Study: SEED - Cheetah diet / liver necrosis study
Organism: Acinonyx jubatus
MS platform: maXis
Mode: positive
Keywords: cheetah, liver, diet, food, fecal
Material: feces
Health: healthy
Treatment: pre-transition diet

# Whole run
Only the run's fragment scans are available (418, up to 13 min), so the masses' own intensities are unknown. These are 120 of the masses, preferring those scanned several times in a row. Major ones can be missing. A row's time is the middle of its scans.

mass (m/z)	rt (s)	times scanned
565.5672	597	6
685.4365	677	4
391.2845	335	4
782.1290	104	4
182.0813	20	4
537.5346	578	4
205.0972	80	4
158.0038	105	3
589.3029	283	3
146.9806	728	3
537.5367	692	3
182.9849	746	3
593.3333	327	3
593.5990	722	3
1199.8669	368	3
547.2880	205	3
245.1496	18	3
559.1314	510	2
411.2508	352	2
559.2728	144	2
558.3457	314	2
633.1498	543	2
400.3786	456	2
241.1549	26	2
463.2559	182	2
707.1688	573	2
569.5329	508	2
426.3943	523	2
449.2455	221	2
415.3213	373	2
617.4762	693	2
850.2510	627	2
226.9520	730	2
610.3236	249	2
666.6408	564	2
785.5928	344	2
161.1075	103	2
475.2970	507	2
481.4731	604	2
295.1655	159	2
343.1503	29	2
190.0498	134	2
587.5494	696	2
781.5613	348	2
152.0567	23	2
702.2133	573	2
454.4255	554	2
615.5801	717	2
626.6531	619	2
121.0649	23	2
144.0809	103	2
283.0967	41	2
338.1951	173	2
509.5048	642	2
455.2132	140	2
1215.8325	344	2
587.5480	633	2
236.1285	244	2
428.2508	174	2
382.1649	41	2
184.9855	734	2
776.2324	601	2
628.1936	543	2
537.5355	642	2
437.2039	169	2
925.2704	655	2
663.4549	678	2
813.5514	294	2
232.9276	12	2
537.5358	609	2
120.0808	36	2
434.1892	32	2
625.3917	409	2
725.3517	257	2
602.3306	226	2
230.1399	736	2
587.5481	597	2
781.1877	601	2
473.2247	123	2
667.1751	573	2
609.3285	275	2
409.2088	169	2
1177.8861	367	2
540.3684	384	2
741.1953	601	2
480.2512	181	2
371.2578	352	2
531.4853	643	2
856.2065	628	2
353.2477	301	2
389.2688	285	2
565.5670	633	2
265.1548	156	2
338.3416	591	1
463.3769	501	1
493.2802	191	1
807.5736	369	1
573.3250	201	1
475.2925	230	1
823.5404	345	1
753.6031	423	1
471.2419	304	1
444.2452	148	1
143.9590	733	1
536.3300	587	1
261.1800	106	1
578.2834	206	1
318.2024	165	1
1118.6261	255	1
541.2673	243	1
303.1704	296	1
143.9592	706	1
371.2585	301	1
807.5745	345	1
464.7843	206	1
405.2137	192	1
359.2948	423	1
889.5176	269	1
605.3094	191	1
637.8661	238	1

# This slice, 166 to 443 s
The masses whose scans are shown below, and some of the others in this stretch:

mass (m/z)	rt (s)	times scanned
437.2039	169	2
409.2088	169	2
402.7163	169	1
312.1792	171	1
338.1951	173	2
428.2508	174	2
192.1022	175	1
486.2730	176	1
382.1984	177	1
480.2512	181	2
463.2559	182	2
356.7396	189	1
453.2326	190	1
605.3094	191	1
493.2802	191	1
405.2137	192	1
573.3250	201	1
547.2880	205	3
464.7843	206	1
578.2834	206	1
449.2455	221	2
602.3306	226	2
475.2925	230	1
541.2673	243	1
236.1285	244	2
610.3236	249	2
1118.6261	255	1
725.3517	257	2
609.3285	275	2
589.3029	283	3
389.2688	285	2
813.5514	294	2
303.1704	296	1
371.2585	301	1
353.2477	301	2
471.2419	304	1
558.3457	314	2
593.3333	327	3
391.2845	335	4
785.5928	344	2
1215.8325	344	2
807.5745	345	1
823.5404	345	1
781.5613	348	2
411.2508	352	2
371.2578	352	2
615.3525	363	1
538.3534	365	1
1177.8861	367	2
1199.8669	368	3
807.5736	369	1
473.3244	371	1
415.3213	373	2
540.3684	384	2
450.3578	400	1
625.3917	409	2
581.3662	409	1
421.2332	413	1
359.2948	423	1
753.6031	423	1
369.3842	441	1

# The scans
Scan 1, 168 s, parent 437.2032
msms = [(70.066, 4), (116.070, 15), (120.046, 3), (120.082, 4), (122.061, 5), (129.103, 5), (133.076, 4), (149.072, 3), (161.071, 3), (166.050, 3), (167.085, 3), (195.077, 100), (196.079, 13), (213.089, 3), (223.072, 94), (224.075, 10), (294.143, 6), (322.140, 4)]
Ion formula probably C20H29N4O7+.
Fragment ions: m/z 116.070 C5H10NO2+; m/z 122.061 C7H8NO+; m/z 129.103 C6H13N2O+; m/z 195.077 C9H11N2O3+; m/z 223.072 C10H11N2O4+

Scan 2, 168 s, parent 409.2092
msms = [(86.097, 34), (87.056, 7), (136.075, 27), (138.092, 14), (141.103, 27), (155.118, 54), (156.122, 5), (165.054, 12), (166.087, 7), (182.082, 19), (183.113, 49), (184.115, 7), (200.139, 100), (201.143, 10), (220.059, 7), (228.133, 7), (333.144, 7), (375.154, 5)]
[M+H]+ of C19H28N4O6; a weak lead is Asn-Leu-Tyr, CC(C)CC(NC(=O)C(N)CC(N)=O)C(=O)NC(Cc1ccc(O)cc1)C(=O)O or something close to it. Likely class: Polypeptides.
Fragment ions: m/z 86.097 C5H12N+; m/z 87.056 C3H7N2O+; m/z 136.075 C8H10NO+; m/z 138.092 C8H12NO+; m/z 141.103 C7H13N2O+; m/z 155.118 C8H15N2O+; m/z 165.054 C9H9O3+; m/z 166.087 C9H12NO2+; m/z 183.113 C9H15N2O2+; m/z 200.139 C9H18N3O2+; m/z 333.144 C17H21N2O5+ (C2H8N2O lost)
Possible structures for C19H28N4O6 [M+H]+ (probability): Asn-Leu-Tyr, CC(C)CC(NC(=O)C(N)CC(N)=O)C(=O)NC(Cc1ccc(O)cc1)C(=O)O 0.42; Asn-Ile-Tyr, CCC(C)C(NC(=O)C(N)CC(N)=O)C(=O)NC(Cc1ccc(O)cc1)C(=O)O 0.10; other 0.48

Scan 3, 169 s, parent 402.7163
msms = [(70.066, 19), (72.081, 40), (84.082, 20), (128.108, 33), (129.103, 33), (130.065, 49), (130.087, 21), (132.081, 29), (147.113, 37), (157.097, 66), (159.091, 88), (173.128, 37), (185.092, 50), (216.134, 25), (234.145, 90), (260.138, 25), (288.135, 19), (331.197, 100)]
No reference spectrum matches. No formula scored well. Fragments with one fitting formula: 147.113 C6H15N2O2+, 132.081 C9H10N+, 130.087 C6H12NO2+, 130.065 C9H8N+, 129.103 C6H13N2O+, 128.108 C7H14NO+, 72.081 C4H10N+, 70.066 C4H8N+.

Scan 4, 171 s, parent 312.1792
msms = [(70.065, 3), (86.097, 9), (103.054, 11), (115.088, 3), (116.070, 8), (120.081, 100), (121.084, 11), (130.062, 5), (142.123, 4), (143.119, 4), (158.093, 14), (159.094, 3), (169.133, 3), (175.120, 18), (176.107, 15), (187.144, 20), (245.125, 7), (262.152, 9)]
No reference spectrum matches. No formula scored well. Fragments with one fitting formula: 120.081 C8H10N+, 116.070 C5H10NO2+, 103.054 C8H7+, 86.097 C5H12N+.

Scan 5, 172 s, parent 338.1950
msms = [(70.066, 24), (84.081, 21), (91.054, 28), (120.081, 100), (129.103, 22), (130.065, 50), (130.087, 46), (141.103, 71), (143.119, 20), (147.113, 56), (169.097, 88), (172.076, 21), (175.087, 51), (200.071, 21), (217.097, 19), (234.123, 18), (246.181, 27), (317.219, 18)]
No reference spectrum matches. No formula scored well. Fragments with one fitting formula: 147.113 C6H15N2O2+, 141.103 C7H13N2O+, 130.087 C6H12NO2+, 130.065 C9H8N+, 120.081 C8H10N+, 91.054 C7H7+, 84.081 C5H10N+.

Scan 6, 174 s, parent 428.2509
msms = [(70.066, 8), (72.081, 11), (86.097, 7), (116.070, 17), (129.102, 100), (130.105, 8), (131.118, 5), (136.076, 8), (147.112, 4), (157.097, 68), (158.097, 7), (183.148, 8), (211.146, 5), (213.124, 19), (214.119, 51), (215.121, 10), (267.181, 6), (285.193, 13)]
[M+H]+ of C19H33N5O6; a weak lead is CC(C)C(NC(=O)CN)C(=O)NCC(=O)NC(C(=O)N1CCCC1C(=O)O)C(C)C or something close to it. Likely class: Polypeptides.
Fragment ions: m/z 70.066 C4H8N+; m/z 72.081 C4H10N+; m/z 86.097 C5H12N+; m/z 116.070 C5H10NO2+; m/z 129.102 C6H13N2O+; m/z 131.118 C6H15N2O+; m/z 136.076 C8H10NO+; m/z 157.097 C7H13N2O2+; m/z 158.097 C11H12N+; m/z 213.124 C10H17N2O3+; m/z 214.119 C9H16N3O3+; m/z 267.181 C12H27O6+; m/z 285.193 C13H25N4O3+

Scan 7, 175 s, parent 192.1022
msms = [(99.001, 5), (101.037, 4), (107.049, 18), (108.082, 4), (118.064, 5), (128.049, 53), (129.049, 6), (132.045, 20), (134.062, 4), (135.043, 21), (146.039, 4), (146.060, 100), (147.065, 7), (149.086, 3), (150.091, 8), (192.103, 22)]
Ion formula C11H14NO2+; adduct and structure open. Likely class: Pyridines and derivatives. This scan alone may not settle the call.
Fragment ions: m/z 107.049 C7H7O+ (C4H7NO lost); m/z 128.049 C9H6N+; m/z 132.045 C8H6NO+ (C3H8O lost); m/z 135.043 C8H7O2+ (C3H7N lost); m/z 146.060 C9H8NO+ (C2H6O lost); m/z 150.091 C9H12NO+ (C2H2O lost); m/z 192.103 C11H14NO2+ (precursor)

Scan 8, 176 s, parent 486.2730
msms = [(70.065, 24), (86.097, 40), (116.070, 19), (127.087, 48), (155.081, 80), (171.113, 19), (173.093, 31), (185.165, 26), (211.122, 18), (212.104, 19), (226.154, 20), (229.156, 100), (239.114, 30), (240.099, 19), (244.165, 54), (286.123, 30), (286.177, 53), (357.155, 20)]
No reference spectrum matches. No formula scored well. Fragments with one fitting formula: 173.093 C7H13N2O3+, 171.113 C8H15N2O2+, 127.087 C6H11N2O+, 86.097 C5H12N+, 70.065 C4H8N+.

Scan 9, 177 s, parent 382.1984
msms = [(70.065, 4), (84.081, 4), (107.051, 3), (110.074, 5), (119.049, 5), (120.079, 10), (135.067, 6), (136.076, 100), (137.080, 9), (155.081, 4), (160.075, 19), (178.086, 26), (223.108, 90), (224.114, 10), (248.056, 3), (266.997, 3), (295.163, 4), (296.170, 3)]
[M+H]+ of C18H27N3O6; a weak lead is Ser-Tyr-Ile, CCC(C)C(NC(=O)C(Cc1ccc(O)cc1)NC(=O)C(N)CO)C(=O)O or something close to it. Likely class: Polypeptides.
Fragment ions: m/z 70.065 C4H8N+; m/z 119.049 C8H7O+; m/z 136.076 C8H10NO+; m/z 160.075 C10H10NO+; m/z 178.086 C10H12NO2+; m/z 223.108 C11H15N2O3+
Possible structures for C18H27N3O6 [M+H]+ (probability): Ser-Tyr-Ile, CCC(C)C(NC(=O)C(Cc1ccc(O)cc1)NC(=O)C(N)CO)C(=O)O 0.17; Ser-Tyr-Leu, CC(C)CC(NC(=O)C(Cc1ccc(O)cc1)NC(=O)C(N)CO)C(=O)O 0.13; other 0.70

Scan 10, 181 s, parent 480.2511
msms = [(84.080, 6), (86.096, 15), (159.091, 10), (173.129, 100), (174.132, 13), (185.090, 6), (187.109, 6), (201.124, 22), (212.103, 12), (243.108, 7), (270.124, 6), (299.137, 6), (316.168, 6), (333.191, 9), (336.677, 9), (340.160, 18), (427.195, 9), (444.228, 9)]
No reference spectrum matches. No formula scored well. Fragments with one fitting formula: 173.129 C8H17N2O2+, 86.096 C5H12N+, 84.080 C5H10N+.

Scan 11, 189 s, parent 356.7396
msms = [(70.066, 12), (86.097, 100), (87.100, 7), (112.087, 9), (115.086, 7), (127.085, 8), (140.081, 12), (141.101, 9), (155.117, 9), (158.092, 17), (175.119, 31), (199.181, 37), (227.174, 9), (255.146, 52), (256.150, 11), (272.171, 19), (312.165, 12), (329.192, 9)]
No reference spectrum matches. No formula scored well. Fragments with one fitting formula: 115.086 C5H11N2O+, 112.087 C5H10N3+, 86.097 C5H12N+.

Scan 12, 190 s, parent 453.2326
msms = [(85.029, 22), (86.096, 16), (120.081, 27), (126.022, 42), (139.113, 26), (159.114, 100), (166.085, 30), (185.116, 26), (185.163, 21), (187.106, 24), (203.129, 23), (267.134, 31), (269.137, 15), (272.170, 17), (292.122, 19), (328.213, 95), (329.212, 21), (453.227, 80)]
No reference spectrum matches. No formula scored well. Fragments with one fitting formula: 159.114 C7H15N2O2+, 120.081 C8H10N+, 86.096 C5H12N+, 85.029 C4H5O2+.

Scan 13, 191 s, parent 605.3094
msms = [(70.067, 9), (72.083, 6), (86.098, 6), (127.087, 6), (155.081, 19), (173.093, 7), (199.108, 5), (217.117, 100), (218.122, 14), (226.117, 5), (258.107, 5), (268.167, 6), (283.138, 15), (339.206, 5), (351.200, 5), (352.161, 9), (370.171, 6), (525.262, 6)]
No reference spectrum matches. No formula scored well. Fragments with one fitting formula: 155.081 C7H11N2O2+, 127.087 C6H11N2O+.

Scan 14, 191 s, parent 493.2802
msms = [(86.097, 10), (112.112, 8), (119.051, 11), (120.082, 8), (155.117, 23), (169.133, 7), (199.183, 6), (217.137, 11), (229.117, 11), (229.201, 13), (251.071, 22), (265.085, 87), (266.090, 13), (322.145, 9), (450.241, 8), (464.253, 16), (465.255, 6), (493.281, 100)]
Ion C28H37N4O4+, likely [M+H]+ of C28H36N4O4; structure open.
Fragment ions: m/z 86.097 C5H12N+; m/z 112.112 C7H14N+; m/z 120.082 C8H10N+; m/z 169.133 C9H17N2O+; m/z 251.071 C16H11O3+; m/z 322.145 C20H20NO3+; m/z 464.253 C27H34N3O4+ (CH3N lost); m/z 493.281 C28H37N4O4+ (precursor)
Possible structures for C28H36N4O4 [M+H]+ (probability): O=C1C2c3cc(ccc3OC2c2ccc(O)cc2)C2CC(O)=NCCCN1CCCCNCCCN2 0.27; O=C1CC2NCCCNCCCCN(CCCN1)C(=O)C=Cc1ccc(O)c(c1)Oc1ccc2cc1 0.15; O=C1CC2NCCCNCCCCN(CCCN1)C(=O)C1c3c(cccc32)OC1c1ccc(O)cc1 0.14; other 0.44

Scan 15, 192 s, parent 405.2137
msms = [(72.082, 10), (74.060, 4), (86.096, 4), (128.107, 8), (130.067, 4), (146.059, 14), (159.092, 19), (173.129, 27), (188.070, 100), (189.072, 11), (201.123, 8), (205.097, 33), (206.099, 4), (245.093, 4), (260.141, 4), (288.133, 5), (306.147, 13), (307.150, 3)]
Likely CC(C)C(N)C(=O)NC(C(=O)NC(Cc1c[nH]c2ccccc12)C(=O)O)C(C)O or a close isomer (C20H28N4O5, [M+H]+). Likely class: Polypeptides.
Fragment ions: m/z 72.082 C4H10N+; m/z 74.060 C3H8NO+; m/z 128.107 C7H14NO+; m/z 146.059 C9H8NO+; m/z 159.092 C10H11N2+; m/z 173.129 C8H17N2O2+; m/z 188.070 C11H10NO2+; m/z 201.123 C9H17N2O3+; m/z 205.097 C11H13N2O2+; m/z 245.093 C13H13N2O3+

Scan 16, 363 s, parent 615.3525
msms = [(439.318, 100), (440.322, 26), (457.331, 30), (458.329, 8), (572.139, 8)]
Ion C33H52NaO9+, likely [M+Na]+ of C33H52O9; structure open. Likely class: Steroids and steroid derivatives.
Fragment ions: m/z 439.318 C27H44NaO3+
Possible structures for C33H52O9 [M+Na]+ (probability): C=C1CCC(O)CC1=CC=C1CCCC2(C)C1CCC2C(C)CCC(OC1OC(C(=O)O)C(O)C(O)C1O)C(C)(C)O 0.10; other 0.90

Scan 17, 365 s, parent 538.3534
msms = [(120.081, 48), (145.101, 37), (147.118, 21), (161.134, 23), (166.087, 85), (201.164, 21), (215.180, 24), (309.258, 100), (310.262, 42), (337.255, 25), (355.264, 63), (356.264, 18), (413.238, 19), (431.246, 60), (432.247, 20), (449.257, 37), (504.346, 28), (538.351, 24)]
Ion C33H48NO5+, likely [M+H]+ of C33H47NO5; structure open. Likely class: Steroids and steroid derivatives.
Fragment ions: m/z 120.081 C8H10N+; m/z 145.101 C11H13+; m/z 147.118 C11H15+; m/z 166.087 C9H12NO2+; m/z 201.164 C15H21+; m/z 215.180 C16H23+; m/z 309.258 C23H33+; m/z 355.264 C24H35O2+; m/z 449.257 C28H35NO4+•; m/z 538.351 C33H48NO5+ (precursor)
Possible structures for C33H47NO5 [M+H]+ (probability): CC(CCC(=O)NC(Cc1ccccc1)C(=O)O)C1CCC2C3CCC4CC(O)CCC4(C)C3CC(=O)C12C (in silico) 0.18; other 0.82

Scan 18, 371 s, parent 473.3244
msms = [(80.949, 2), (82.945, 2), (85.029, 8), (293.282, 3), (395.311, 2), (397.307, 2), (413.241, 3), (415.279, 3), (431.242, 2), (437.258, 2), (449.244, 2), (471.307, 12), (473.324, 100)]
Ion C27H46NaO5+, likely [M+Na]+ of C27H46O5; structure open.

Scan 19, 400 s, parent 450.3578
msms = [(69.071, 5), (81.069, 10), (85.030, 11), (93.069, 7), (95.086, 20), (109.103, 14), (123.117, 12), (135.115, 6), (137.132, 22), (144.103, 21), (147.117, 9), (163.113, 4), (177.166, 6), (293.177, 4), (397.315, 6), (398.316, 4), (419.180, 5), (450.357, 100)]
Ion formula C27H48NO4+; adduct and structure open. Likely class: Steroids and steroid derivatives. This scan alone may not settle the call.
Fragment ions: m/z 81.069 C6H9+; m/z 93.069 C7H9+; m/z 95.086 C7H11+; m/z 123.117 C9H15+; m/z 137.132 C10H17+; m/z 147.117 C11H15+; m/z 450.357 C27H48NO4+ (precursor)

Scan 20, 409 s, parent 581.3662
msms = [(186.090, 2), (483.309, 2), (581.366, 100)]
[M+Na]+ of C30H54O9; best candidate, uncertain: Anapoe-X-114, CC(C)(C)CC(C)(C)c1ccc(OCCOCCOCCOCCOCCOCCOCCOCCO)cc1. This ion alone may not settle the call.

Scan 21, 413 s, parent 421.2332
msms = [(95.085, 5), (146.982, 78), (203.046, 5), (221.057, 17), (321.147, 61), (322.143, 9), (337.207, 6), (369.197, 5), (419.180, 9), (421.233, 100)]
Ion formula C18H39NaO7P+; adduct and structure open. This scan alone may not settle the call.

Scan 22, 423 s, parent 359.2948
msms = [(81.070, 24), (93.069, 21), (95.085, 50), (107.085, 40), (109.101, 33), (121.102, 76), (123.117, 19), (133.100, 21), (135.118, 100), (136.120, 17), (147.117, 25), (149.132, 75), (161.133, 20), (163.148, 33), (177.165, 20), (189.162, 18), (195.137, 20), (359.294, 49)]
[M+H-H2O]+ of C24H40O3; best candidate, uncertain: Lithocholic acid, CC(CCC(=O)O)C1CCC2C3CCC4CC(O)CCC4(C)C3CCC12C. Likely class: Steroids and steroid derivatives.
Fragment ions: m/z 81.070 C6H9+; m/z 93.069 C7H9+; m/z 95.085 C7H11+; m/z 107.085 C8H11+; m/z 109.101 C8H13+; m/z 121.102 C9H13+; m/z 123.117 C9H15+; m/z 135.118 C10H15+; m/z 147.117 C11H15+; m/z 149.132 C11H17+; m/z 161.133 C12H17+; m/z 163.148 C12H19+; m/z 177.165 C13H21+; m/z 195.137 C12H19O2+; m/z 359.294 C24H39O2+ (precursor)
Possible structures for C24H40O3 [M+H-H2O]+ (probability): Lithocholic acid, CC(CCC(=O)O)C1CCC2C3CCC4CC(O)CCC4(C)C3CCC12C 0.59; CC(CCC(=O)O)C1CCC2C3CCC4CCCC(O)C4(C)C3CCC12C 0.04; 7alpha-Hydroxy-5beta-cholan-24-oic Acid, CC(CCC(=O)O)C1CCC2C3C(O)CC4CCCCC4(C)C3CCC12C 0.03; other 0.34

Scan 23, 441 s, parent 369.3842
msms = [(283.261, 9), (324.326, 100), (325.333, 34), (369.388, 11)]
Likely Stearamidopropyl dimethylamine, CCCCCCCCCCCCCCCCCC(=O)NCCCN(C)C or a close isomer (C23H48N2O, [M+H]+). Likely class: Fatty Acyls.
Fragment ions: m/z 324.326 C21H42NO+ (C2H7N lost); m/z 369.388 C23H49N2O+ (precursor)

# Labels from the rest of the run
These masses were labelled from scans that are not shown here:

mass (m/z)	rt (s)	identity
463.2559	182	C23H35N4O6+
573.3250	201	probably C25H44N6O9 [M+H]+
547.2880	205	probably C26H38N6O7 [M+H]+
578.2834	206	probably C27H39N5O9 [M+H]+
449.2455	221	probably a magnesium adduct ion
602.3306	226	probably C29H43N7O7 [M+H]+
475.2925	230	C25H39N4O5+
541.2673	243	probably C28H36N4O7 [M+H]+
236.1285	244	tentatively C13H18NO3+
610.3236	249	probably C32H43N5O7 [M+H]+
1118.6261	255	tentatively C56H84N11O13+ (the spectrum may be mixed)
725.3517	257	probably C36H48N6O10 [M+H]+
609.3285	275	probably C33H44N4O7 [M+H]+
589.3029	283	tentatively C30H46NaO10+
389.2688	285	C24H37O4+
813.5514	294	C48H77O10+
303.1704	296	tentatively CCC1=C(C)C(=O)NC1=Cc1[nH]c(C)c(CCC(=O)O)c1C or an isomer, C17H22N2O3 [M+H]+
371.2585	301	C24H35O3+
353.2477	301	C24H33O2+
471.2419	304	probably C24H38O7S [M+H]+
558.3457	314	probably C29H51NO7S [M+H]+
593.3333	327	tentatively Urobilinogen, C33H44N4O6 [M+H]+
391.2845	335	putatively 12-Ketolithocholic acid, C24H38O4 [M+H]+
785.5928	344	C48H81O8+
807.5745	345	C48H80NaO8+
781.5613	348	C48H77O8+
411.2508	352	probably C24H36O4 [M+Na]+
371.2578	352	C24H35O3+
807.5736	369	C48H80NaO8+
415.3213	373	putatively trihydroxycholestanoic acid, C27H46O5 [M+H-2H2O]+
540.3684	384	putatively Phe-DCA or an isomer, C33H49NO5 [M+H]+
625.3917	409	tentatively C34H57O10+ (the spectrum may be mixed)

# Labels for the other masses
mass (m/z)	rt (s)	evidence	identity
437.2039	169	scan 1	tentatively C20H29N4O7+
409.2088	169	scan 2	tentatively Asn-Leu-Tyr or an isomer, C19H28N4O6 [M+H]+
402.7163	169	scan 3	no label
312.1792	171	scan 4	no label
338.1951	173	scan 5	no label
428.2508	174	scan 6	tentatively CC(C)C(NC(=O)CN)C(=O)NCC(=O)NC(C(=O)N1CCCC1C(=O)O)C(C)C or an isomer, C19H33N5O6 [M+H]+
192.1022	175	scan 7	probably C11H14NO2+
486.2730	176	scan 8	no label
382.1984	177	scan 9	tentatively Ser-Tyr-Ile or an isomer, C18H27N3O6 [M+H]+
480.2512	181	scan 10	no label
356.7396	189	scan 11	no label
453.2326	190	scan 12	no label
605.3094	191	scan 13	no label
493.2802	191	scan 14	probably C28H36N4O4 [M+H]+
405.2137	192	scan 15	likely CC(C)C(N)C(=O)NC(C(=O)NC(Cc1c[nH]c2ccccc12)C(=O)O)C(C)O or an isomer, C20H28N4O5 [M+H]+
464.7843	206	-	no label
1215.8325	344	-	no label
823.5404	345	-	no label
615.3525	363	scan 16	probably C33H52O9 [M+Na]+
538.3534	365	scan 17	probably C33H47NO5 [M+H]+
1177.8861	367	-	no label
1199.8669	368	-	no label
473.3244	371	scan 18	probably C27H46O5 [M+Na]+
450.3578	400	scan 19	probably C27H48NO4+
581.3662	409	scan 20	tentatively Anapoe-X-114, C30H54O9 [M+Na]+, usually a lab contaminant
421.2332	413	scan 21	probably C18H39NaO7P+
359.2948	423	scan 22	tentatively Lithocholic acid, C24H40O3 [M+H-H2O]+
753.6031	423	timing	probably [2M+H]+ of the molecule that gives 359.2948 (tentatively Lithocholic acid)
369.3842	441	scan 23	likely Stearamidopropyl dimethylamine or an isomer, C23H48N2O [M+H]+, usually a lab contaminant

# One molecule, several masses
- At 423 s, 2 masses probably come from one molecule, tentatively Lithocholic acid (C24H40O3): 359.2948 [M+H-H2O]+ and 753.6031 [2M+H]+.